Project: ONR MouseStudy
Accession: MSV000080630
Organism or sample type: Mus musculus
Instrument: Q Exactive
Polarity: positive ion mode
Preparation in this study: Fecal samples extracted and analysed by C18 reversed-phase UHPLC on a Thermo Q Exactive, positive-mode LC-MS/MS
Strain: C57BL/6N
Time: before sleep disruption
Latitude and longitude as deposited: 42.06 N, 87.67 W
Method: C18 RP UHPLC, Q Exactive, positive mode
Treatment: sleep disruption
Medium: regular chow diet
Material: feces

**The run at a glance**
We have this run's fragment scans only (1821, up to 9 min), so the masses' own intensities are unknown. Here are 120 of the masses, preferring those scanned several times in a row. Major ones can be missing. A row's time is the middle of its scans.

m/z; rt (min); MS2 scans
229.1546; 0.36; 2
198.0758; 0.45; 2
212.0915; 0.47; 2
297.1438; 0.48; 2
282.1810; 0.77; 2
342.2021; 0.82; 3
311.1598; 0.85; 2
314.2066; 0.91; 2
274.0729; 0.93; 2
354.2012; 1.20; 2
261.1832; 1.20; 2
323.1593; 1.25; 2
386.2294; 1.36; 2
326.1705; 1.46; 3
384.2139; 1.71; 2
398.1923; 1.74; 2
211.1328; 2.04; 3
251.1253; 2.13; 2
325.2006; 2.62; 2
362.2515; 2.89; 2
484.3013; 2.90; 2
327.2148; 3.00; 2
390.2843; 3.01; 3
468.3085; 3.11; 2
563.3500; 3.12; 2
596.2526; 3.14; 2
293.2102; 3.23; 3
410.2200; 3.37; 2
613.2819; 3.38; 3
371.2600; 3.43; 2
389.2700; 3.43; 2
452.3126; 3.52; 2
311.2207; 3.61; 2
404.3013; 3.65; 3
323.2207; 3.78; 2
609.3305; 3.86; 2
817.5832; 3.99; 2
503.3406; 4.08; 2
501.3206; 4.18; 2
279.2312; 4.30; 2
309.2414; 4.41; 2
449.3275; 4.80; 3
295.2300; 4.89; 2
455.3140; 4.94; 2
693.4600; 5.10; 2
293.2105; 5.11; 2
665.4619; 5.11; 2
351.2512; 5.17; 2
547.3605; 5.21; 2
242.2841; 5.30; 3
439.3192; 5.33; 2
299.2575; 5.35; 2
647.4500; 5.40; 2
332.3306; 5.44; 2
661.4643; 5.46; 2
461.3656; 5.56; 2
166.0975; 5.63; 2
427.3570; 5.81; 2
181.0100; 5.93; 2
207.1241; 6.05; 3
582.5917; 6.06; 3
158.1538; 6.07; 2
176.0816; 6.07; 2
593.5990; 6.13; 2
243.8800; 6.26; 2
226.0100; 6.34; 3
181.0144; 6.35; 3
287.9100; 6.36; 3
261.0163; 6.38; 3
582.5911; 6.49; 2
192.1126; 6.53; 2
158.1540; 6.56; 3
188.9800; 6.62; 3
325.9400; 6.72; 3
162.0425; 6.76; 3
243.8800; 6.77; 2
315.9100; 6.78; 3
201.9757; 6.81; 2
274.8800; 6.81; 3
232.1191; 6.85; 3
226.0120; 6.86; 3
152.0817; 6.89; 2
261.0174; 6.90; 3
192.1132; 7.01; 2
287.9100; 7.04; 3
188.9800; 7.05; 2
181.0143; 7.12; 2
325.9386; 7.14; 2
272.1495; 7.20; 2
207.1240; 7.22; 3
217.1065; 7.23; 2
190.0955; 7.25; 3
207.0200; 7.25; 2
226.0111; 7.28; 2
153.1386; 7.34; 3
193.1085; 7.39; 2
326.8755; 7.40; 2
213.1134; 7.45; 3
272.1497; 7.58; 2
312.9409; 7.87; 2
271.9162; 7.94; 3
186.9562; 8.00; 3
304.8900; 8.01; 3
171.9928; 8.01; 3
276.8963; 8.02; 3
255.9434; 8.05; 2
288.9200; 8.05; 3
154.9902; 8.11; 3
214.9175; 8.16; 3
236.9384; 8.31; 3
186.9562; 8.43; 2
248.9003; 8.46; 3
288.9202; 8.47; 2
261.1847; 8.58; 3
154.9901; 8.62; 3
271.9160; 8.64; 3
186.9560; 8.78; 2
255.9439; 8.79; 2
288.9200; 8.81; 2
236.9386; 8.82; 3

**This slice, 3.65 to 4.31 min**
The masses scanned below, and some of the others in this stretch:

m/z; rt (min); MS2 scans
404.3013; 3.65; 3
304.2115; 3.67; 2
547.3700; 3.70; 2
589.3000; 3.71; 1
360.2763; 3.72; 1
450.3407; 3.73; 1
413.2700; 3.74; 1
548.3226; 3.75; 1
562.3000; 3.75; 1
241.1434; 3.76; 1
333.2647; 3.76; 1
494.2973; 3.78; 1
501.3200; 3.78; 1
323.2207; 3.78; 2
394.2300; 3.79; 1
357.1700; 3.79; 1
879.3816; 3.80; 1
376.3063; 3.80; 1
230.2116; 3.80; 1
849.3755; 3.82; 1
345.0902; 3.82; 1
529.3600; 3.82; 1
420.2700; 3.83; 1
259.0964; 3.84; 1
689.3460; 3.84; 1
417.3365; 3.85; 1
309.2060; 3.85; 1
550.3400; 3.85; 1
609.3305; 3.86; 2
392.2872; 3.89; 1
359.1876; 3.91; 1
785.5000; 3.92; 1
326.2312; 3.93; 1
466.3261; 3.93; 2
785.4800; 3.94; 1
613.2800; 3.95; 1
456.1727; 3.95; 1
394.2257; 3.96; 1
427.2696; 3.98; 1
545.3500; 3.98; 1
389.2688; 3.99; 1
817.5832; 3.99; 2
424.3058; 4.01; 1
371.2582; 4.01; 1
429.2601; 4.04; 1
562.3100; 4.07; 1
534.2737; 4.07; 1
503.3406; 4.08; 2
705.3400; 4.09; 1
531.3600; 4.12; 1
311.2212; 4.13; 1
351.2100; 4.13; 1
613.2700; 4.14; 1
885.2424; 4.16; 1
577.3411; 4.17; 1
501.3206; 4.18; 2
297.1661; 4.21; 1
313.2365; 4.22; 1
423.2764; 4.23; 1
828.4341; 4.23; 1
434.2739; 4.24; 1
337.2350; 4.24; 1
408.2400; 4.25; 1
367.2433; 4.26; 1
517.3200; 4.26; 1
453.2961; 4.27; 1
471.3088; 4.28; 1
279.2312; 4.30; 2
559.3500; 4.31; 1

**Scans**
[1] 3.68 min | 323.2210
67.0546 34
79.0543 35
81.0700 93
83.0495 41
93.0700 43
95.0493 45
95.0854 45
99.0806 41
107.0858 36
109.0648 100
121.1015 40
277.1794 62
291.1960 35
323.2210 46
Neutral losses: CH4O to 291.1960, C2H6O to 277.1794. By mass alone: 107.0858 C8H11+, 95.0854 C7H11+, 93.0700 C7H9+, 81.0700 C6H9+, 79.0543 C6H7+, 67.0546 C5H7+.

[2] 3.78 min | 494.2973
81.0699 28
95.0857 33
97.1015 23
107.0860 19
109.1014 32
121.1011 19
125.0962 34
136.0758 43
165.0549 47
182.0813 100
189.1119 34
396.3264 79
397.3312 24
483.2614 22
By mass alone: 109.1014 C8H13+, 107.0860 C8H11+, 97.1015 C7H13+, 95.0857 C7H11+, 81.0699 C6H9+.

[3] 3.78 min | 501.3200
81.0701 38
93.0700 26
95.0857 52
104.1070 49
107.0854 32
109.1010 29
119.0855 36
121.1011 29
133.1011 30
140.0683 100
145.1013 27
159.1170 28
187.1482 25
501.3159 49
By mass alone: 159.1170 C12H15+, 145.1013 C11H13+, 133.1011 C10H13+, 119.0855 C9H11+, 109.1010 C8H13+, 107.0854 C8H11+, 104.1070 C5H14NO+, 95.0857 C7H11+, 93.0700 C7H9+, 81.0701 C6H9+. Commonly read as 104.1070 (choline), though other structures fit.

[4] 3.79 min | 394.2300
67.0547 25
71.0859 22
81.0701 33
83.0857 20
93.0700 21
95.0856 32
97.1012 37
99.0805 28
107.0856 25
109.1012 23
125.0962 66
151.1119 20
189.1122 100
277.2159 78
By mass alone: 109.1012 C8H13+, 107.0856 C8H11+, 97.1012 C7H13+, 95.0856 C7H11+, 93.0700 C7H9+, 83.0857 C6H11+, 81.0701 C6H9+, 71.0859 C5H11+, 67.0547 C5H7+.

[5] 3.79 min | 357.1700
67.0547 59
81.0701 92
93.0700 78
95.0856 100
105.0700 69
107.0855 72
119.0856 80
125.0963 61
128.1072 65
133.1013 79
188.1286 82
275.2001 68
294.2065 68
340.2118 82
By mass alone: 133.1013 C10H13+, 119.0856 C9H11+, 107.0855 C8H11+, 105.0700 C8H9+, 95.0856 C7H11+, 93.0700 C7H9+, 81.0701 C6H9+, 67.0547 C5H7+.

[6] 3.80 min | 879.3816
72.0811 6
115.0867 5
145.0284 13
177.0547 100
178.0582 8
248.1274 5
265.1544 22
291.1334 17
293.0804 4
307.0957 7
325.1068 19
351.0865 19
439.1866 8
Tentative composition C48H55N4O12+. (p = 0.89).
Peak assignments:
  72.0811 = C4H10N+
  115.0867 = C5H11N2O+
  145.0284 = C9H5O2+
  177.0547 = C10H9O3+
  248.1274 = C14H18NO3+
  265.1544 = C14H21N2O3+
  291.1334 = C15H19N2O4+
  307.0957 = C19H15O4+
  439.1866 = C24H27N2O6+

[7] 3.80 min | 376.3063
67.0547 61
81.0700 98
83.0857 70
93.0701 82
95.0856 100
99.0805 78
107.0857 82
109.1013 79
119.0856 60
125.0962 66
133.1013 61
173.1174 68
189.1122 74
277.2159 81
Likely formula C20H38O5 ([M+NH4]+, ion C20H42NO5+). A better scan would help confirm this. (p = 0.82).
Peak assignments:
  67.0547 = C5H7+
  81.0700 = C6H9+
  83.0857 = C6H11+
  93.0701 = C7H9+
  95.0856 = C7H11+
  99.0805 = C6H11O+
  107.0857 = C8H11+
  109.1013 = C8H13+
  119.0856 = C9H11+
  125.0962 = C8H13O+
  133.1013 = C10H13+
  173.1174 = C9H17O3+
  189.1122 = C9H17O4+
  277.2159 = C18H29O2+

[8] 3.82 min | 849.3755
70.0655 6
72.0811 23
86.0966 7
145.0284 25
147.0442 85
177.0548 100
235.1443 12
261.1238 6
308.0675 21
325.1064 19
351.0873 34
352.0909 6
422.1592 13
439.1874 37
Likely formula C47H52N4O11 ([M+H]+, ion C47H53N4O11+). A better scan would help confirm this. (p = 0.73).
Peak assignments:
  70.0655 = C4H8N+
  72.0811 = C4H10N+
  86.0966 = C5H12N+
  145.0284 = C9H5O2+
  147.0442 = C9H7O2+
  177.0548 = C10H9O3+
  235.1443 = C13H19N2O2+
  261.1238 = C14H17N2O3+
  308.0675 = C16H10N3O4+
  422.1592 = C24H24NO6+
  439.1874 = C24H27N2O6+

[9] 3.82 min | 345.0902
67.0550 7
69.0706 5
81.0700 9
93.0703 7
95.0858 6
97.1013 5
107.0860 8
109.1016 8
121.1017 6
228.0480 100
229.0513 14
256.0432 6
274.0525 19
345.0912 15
Likely formula C17H16N2O4S ([M+H]+, ion C17H17N2O4S+). (p = 0.73).
Peak assignments:
  67.0550 = C5H7+
  69.0706 = C5H9+
  81.0700 = C6H9+
  93.0703 = C7H9+
  95.0858 = C7H11+
  107.0860 = C8H11+
  228.0480 = C13H10NOS+
  256.0432 = C14H10NO2S+ (loss of C3H7NO2)
  274.0525 = C14H12NO3S+ (loss of C3H5NO)
  345.0912 = C17H17N2O4S+ precursor

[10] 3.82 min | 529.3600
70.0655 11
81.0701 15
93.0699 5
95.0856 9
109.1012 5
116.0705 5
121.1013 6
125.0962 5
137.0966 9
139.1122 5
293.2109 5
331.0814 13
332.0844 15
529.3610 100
By mass alone: 139.1122 C9H15O+, 137.0966 C9H13O+, 116.0705 C5H10NO2+, 109.1012 C8H13+, 95.0856 C7H11+, 93.0699 C7H9+, 81.0701 C6H9+, 70.0655 C4H8N+. Commonly read as 70.0655 (proline immonium), though other structures fit.

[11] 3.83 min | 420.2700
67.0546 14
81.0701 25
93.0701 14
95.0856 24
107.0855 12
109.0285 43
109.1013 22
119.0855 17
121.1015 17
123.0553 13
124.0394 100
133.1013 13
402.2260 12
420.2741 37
By mass alone: 133.1013 C10H13+, 119.0855 C9H11+, 109.1013 C8H13+, 107.0855 C8H11+, 95.0856 C7H11+, 93.0701 C7H9+, 81.0701 C6H9+, 67.0546 C5H7+.

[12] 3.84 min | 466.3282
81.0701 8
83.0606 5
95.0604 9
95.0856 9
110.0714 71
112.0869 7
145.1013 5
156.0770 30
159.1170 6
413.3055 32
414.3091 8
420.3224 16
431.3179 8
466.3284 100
Tentative composition C25H44N3O5+. (p = 0.53).
Peak assignments:
  81.0701 = C6H9+
  83.0606 = C4H7N2+
  95.0604 = C5H7N2+
  95.0856 = C7H11+
  110.0714 = C5H8N3+
  112.0869 = C5H10N3+
  145.1013 = C11H13+
  156.0770 = C6H10N3O2+
  159.1170 = C12H15+
  413.3055 = C25H39N3O2+•
  420.3224 = C24H42N3O3+ (loss of CH2O2)
  466.3284 = C25H44N3O5+ precursor
Structure candidates for C25H43N3O5 [M+H]+, most likely first:
  O=C(O)CCCCCCCCCCCCCCCCCC(=O)NC(Cc1cnc[nH]1)C(=O)O (in silico), p=0.10
  none of these, p=0.90

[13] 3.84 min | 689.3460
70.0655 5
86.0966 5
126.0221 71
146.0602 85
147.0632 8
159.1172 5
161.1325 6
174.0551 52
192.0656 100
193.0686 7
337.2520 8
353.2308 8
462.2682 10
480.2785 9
By mass alone: 161.1325 C12H17+, 159.1172 C12H15+.

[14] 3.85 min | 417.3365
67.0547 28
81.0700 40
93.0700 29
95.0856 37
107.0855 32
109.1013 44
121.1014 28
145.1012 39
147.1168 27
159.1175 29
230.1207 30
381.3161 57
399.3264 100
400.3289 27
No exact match. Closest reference: Deoxycholic acid, CC(CCC(=O)O)C1CCC2C3CCC4CC(O)CCC4(C)C3CC(O)C12C ([M+H-H2O]+ 375.2894), shifted by +42.0470 (+C3H6). Ion formula C27H45O3+. Treat the relationship as a lead only.
Peak assignments:
  67.0547 = C5H7+
  81.0700 = C6H9+
  93.0700 = C7H9+
  95.0856 = C7H11+
  107.0855 = C8H11+
  109.1013 = C8H13+
  145.1012 = C11H13+
  147.1168 = C11H15+
  159.1175 = C12H15+
  381.3161 = C27H41O+ (loss of 2 H2O)
  399.3264 = C27H43O2+ (loss of H2O)

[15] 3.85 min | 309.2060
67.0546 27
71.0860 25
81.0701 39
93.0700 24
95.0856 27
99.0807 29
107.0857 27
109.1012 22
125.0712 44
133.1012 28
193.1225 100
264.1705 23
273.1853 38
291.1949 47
A weak lead: FA 18:4;O2, C18H28O4, [M+H]+. (p = 0.53).
Peak assignments:
  67.0546 = C5H7+
  71.0860 = C5H11+
  81.0701 = C6H9+
  93.0700 = C7H9+
  95.0856 = C7H11+
  99.0807 = C6H11O+
  107.0857 = C8H11+
  109.1012 = C8H13+
  133.1012 = C10H13+
  193.1225 = C12H17O2+
  264.1705 = C16H24O3+•
  273.1853 = C18H25O2+ (loss of 2 H2O)
  291.1949 = C18H27O3+ (loss of H2O)

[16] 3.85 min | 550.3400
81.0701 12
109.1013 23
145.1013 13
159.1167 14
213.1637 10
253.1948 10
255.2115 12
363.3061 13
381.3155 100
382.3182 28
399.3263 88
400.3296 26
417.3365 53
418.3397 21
Likely formula C27H48O8S ([M+NH4]+, ion C27H52NO8S+).

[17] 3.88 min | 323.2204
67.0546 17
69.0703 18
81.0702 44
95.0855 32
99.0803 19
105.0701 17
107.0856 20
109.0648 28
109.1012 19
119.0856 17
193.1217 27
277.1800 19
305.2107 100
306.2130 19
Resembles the [M+H-2H2O]+ spectrum of FA 18:2;O3 (m/z 293.2111); the precursor differs by +CH2O. That gives C19H31O4+. Treat the relationship as a lead only.
Peak assignments:
  67.0546 = C5H7+
  69.0703 = C5H9+
  81.0702 = C6H9+
  95.0855 = C7H11+
  99.0803 = C6H11O+
  105.0701 = C8H9+
  107.0856 = C8H11+
  109.0648 = C7H9O+
  109.1012 = C8H13+
  119.0856 = C9H11+
  193.1217 = C12H17O2+
  305.2107 = C19H29O3+ (loss of H2O)

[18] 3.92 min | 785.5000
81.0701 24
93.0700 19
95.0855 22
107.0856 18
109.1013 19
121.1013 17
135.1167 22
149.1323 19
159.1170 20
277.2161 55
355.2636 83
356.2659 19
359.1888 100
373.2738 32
By mass alone: 159.1170 C12H15+, 149.1323 C11H17+, 135.1167 C10H15+, 109.1013 C8H13+, 107.0856 C8H11+, 95.0855 C7H11+, 93.0700 C7H9+, 81.0701 C6H9+.

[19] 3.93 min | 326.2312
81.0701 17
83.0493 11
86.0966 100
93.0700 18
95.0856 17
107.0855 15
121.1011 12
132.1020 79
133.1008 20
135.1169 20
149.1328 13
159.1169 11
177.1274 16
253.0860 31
Appears at about the same time as scan 15, and together they fit one molecule, C18H28O4, as [M+H]+ there and [M+NH4]+ here. So this ion is probably C18H32NO4+.
Peak assignments:
  81.0701 = C6H9+
  83.0493 = C5H7O+
  86.0966 = C5H12N+
  93.0700 = C7H9+
  95.0856 = C7H11+
  107.0855 = C8H11+
  132.1020 = C6H14NO2+
  133.1008 = C10H13+
  135.1169 = C10H15+
  149.1328 = C11H17+
  159.1169 = C12H15+
  177.1274 = C12H17O+
Structure candidates for C18H31NO4 [M+H]+, most likely first:
  N-<9,10-dihydrojasmonoyl>-(S)-isoleucine, CCCCCC1C(=O)CCC1CC(=O)NC(C(=O)O)C(C)CC, p=0.21
  none of these, p=0.79

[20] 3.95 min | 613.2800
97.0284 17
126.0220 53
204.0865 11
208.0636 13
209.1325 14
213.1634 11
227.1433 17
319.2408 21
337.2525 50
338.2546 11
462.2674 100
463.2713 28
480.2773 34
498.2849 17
[M+NH4]+ of C26H45NO10S2; a weak lead is 3-Sulfocholyltaurine, CC(CCC(=O)NCCS(=O)(=O)O)C1CCC2C3C(O)CC4CC(OS(=O)(=O)O)CCC4(C)C3CC(O)C12C or something close to it. (p = 0.52).
Peak assignments:
  97.0284 = C5H5O2+
  126.0220 = C2H8NO3S+
  208.0636 = C7H14NO4S+
  213.1634 = C16H21+
  227.1433 = C16H19O+
  462.2674 = C22H40NO9+
  480.2773 = C22H42NO10+
Structure candidates for C26H45NO10S2 [M+NH4]+, most likely first:
  3-Sulfocholyltaurine, CC(CCC(=O)NCCS(=O)(=O)O)C1CCC2C3C(O)CC4CC(OS(=O)(=O)O)CCC4(C)C3CC(O)C12C, p=0.28
  CC(CCC(=O)NCCS(=O)(=O)O)C1CCC2C3C(OS(=O)(=O)O)CC4CC(O)CCC4(C)C3CC(O)C12C, p=0.14
  CC(CCC(=O)NCCS(=O)(=O)O)C1CCC2C3C(O)CC4CC(O)CCC4(C)C3CC(OS(=O)(=O)O)C12C (in silico), p=0.03
  none of these, p=0.55

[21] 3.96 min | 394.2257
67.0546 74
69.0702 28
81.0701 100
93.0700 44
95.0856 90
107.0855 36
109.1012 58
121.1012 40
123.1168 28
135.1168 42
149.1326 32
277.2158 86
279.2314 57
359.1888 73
Likely formula C18H32O6S ([M+NH4]+, ion C18H36NO6S+). (p = 0.91). Class: Fatty Acyls.
Peak assignments:
  67.0546 = C5H7+
  69.0702 = C5H9+
  81.0701 = C6H9+
  93.0700 = C7H9+
  95.0856 = C7H11+
  107.0855 = C8H11+
  109.1012 = C8H13+
  123.1168 = C9H15+
  135.1168 = C10H15+
  149.1326 = C11H17+
  359.1888 = C18H31O5S+ (loss of H2O + NH3)

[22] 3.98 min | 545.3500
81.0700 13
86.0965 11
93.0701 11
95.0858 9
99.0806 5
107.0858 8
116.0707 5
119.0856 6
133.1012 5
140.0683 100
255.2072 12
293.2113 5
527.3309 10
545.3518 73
By mass alone: 133.1012 C10H13+, 119.0856 C9H11+, 116.0707 C5H10NO2+, 107.0858 C8H11+, 95.0858 C7H11+, 93.0701 C7H9+, 86.0965 C5H12N+, 81.0700 C6H9+.

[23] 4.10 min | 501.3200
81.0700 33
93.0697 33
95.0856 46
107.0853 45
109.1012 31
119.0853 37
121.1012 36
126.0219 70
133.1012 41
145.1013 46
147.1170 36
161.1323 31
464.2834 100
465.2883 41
The ion is C30H45O6+. A better scan would help confirm this. (p = 0.98).
Peak assignments:
  81.0700 = C6H9+
  93.0697 = C7H9+
  95.0856 = C7H11+
  107.0853 = C8H11+
  109.1012 = C8H13+
  119.0853 = C9H11+
  133.1012 = C10H13+
  145.1013 = C11H13+
  147.1170 = C11H15+
  161.1323 = C12H17+

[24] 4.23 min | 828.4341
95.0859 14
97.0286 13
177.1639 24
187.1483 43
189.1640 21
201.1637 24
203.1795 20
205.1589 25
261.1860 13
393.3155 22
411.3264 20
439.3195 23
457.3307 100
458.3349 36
Likely formula C41H62O16 ([M+NH4]+, ion C41H66NO16+). (p = 0.97).
Peak assignments:
  95.0859 = C7H11+
  97.0286 = C5H5O2+
  177.1639 = C13H21+
  187.1483 = C14H19+
  189.1640 = C14H21+
  201.1637 = C15H21+
  203.1795 = C15H23+
  205.1589 = C14H21O+
  261.1860 = C17H25O2+
  393.3155 = C28H41O+
  411.3264 = C28H43O2+
  439.3195 = C29H43O3+
  457.3307 = C29H45O4+

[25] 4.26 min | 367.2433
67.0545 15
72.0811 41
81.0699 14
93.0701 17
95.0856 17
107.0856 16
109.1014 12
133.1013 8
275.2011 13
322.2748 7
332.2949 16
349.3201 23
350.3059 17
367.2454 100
By mass alone: 133.1013 C10H13+, 109.1014 C8H13+, 107.0856 C8H11+, 95.0856 C7H11+, 93.0701 C7H9+, 81.0699 C6H9+, 72.0811 C4H10N+, 67.0545 C5H7+.

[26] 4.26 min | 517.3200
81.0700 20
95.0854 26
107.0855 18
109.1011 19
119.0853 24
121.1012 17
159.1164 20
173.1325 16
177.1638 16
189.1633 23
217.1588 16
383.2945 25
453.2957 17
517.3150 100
Tentative composition C30H45O7+. (p = 0.50).
Peak assignments:
  81.0700 = C6H9+
  95.0854 = C7H11+
  107.0855 = C8H11+
  109.1011 = C8H13+
  119.0853 = C9H11+
  159.1164 = C12H15+
  173.1325 = C13H17+
  177.1638 = C13H21+
  189.1633 = C14H21+
  217.1588 = C15H21O+
  383.2945 = C26H39O2+
  517.3150 = C30H45O7+ precursor
Structure candidates for C30H44O7 [M+H]+, most likely first:
  CC1(C(=O)O)CCC2(C)CCC3(C)C(=CC(=O)C4C(C)(CC(=O)O)C(C(C)(C)C(=O)O)CCC43C)C2C1, p=0.10
  none of these, p=0.90

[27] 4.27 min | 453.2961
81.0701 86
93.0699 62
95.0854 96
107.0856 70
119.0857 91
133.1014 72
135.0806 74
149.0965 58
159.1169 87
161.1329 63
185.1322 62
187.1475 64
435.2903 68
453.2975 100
The ion is C27H42NaO4+. This ion alone may not settle the call. (p = 0.93).
Peak assignments:
  81.0701 = C6H9+
  93.0699 = C7H9+
  95.0854 = C7H11+
  107.0856 = C8H11+
  119.0857 = C9H11+
  133.1014 = C10H13+
  135.0806 = C9H11O+
  149.0965 = C10H13O+
  159.1169 = C12H15+
  161.1329 = C12H17+
  185.1322 = C14H17+
  187.1475 = C14H19+
  435.2903 = C27H40NaO3+ (loss of H2O)
  453.2975 = C27H42NaO4+ precursor

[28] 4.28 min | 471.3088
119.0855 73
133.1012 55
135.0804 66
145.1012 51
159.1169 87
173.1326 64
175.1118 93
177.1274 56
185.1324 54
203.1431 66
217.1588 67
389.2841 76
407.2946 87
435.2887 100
Likely formula C29H42O5 ([M+H]+, ion C29H43O5+). (p = 0.90).
Peak assignments:
  119.0855 = C9H11+
  133.1012 = C10H13+
  135.0804 = C9H11O+
  145.1012 = C11H13+
  159.1169 = C12H15+
  173.1326 = C13H17+
  175.1118 = C12H15O+
  177.1274 = C12H17O+
  185.1324 = C14H17+
  203.1431 = C14H19O+
  217.1588 = C15H21O+
  389.2841 = C28H37O+
  407.2946 = C28H39O2+ (loss of CH2O2 + H2O)
  435.2887 = C29H39O3+ (loss of 2 H2O)

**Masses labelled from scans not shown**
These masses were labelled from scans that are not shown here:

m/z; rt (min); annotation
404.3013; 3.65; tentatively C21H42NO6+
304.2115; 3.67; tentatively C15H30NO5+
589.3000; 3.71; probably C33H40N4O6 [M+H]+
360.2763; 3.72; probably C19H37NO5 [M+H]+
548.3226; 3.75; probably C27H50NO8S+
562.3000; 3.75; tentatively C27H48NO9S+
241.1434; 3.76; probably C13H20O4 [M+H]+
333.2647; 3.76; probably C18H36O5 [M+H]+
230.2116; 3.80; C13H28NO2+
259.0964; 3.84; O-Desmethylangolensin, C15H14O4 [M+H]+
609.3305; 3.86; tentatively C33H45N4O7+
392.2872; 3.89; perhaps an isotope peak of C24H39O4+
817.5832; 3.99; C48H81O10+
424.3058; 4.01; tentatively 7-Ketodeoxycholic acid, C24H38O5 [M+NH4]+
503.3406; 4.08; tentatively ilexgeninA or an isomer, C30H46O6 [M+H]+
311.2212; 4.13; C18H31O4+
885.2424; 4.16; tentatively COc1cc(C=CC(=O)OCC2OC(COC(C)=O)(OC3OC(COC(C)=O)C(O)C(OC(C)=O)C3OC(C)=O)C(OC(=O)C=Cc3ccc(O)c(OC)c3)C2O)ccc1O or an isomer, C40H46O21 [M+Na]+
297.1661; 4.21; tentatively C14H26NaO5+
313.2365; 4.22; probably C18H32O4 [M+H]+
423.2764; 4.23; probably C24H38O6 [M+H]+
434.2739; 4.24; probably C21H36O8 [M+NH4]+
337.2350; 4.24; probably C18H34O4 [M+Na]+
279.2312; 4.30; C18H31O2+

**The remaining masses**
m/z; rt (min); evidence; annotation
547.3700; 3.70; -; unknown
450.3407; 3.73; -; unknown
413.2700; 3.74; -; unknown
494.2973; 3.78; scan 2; unknown
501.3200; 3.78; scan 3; unknown
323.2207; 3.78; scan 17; C19H31O4+
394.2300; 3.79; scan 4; unknown
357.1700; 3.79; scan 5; unknown
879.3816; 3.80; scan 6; tentatively C48H55N4O12+
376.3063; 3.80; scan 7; probably C20H38O5 [M+NH4]+
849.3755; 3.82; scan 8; probably C47H52N4O11 [M+H]+
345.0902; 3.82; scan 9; probably C17H16N2O4S [M+H]+
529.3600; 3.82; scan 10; unknown
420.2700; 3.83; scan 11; unknown
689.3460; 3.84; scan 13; unknown
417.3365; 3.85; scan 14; C27H45O3+
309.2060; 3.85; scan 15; tentatively FA 18:4;O2, C18H28O4 [M+H]+
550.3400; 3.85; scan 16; probably C27H48O8S [M+NH4]+
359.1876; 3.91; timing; probably [M+H-H2O]+ of the molecule that gives 394.2257 (C18H32O6S)
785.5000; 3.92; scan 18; unknown
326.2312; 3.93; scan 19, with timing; probably [M+NH4]+ of the molecule that gives 309.2060 (tentatively FA 18:4;O2)
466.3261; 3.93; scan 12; tentatively C25H44N3O5+
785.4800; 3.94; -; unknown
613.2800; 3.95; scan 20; tentatively 3-Sulfocholyltaurine or an isomer, C26H45NO10S2 [M+NH4]+
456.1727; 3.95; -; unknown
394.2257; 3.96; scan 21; probably C18H32O6S [M+NH4]+
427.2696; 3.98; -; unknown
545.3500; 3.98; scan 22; unknown
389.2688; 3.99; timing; probably [M+H-H2O]+ of the molecule that gives 424.3058 (tentatively 7-Ketodeoxycholic acid)
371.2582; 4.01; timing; probably [M+H-2H2O]+ of the molecule that gives 424.3058 (tentatively 7-Ketodeoxycholic acid)
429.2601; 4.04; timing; probably [M+Na]+ of the molecule that gives 424.3058 (tentatively 7-Ketodeoxycholic acid)
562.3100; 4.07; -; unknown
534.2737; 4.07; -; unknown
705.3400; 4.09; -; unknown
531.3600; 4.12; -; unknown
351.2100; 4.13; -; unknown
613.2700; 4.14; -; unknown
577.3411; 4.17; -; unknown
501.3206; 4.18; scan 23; probably C30H45O6+
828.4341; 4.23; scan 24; probably C41H62O16 [M+NH4]+
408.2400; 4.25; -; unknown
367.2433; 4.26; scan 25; unknown
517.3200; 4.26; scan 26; tentatively C30H45O7+
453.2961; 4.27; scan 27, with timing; probably C27H42NaO4+, though it may just be [M+H-H2O]+ of the molecule that gives 471.3088 (C29H42O5)
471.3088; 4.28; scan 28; probably C29H42O5 [M+H]+
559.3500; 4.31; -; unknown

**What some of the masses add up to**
- At 3.85 min, 2 masses probably come from one molecule, tentatively FA 18:4;O2 (C18H28O4): 309.2060 [M+H]+ and 326.2312 [M+NH4]+.
- At 3.96 min, 2 masses probably come from one molecule, C18H32O6S: 394.2257 [M+NH4]+ and 359.1876 [M+H-H2O]+.
- At 4.01 min, 4 masses probably come from one molecule, tentatively 7-Ketodeoxycholic acid (C24H38O5): 424.3058 [M+NH4]+, 429.2601 [M+Na]+, 389.2688 [M+H-H2O]+ and 371.2582 [M+H-2H2O]+.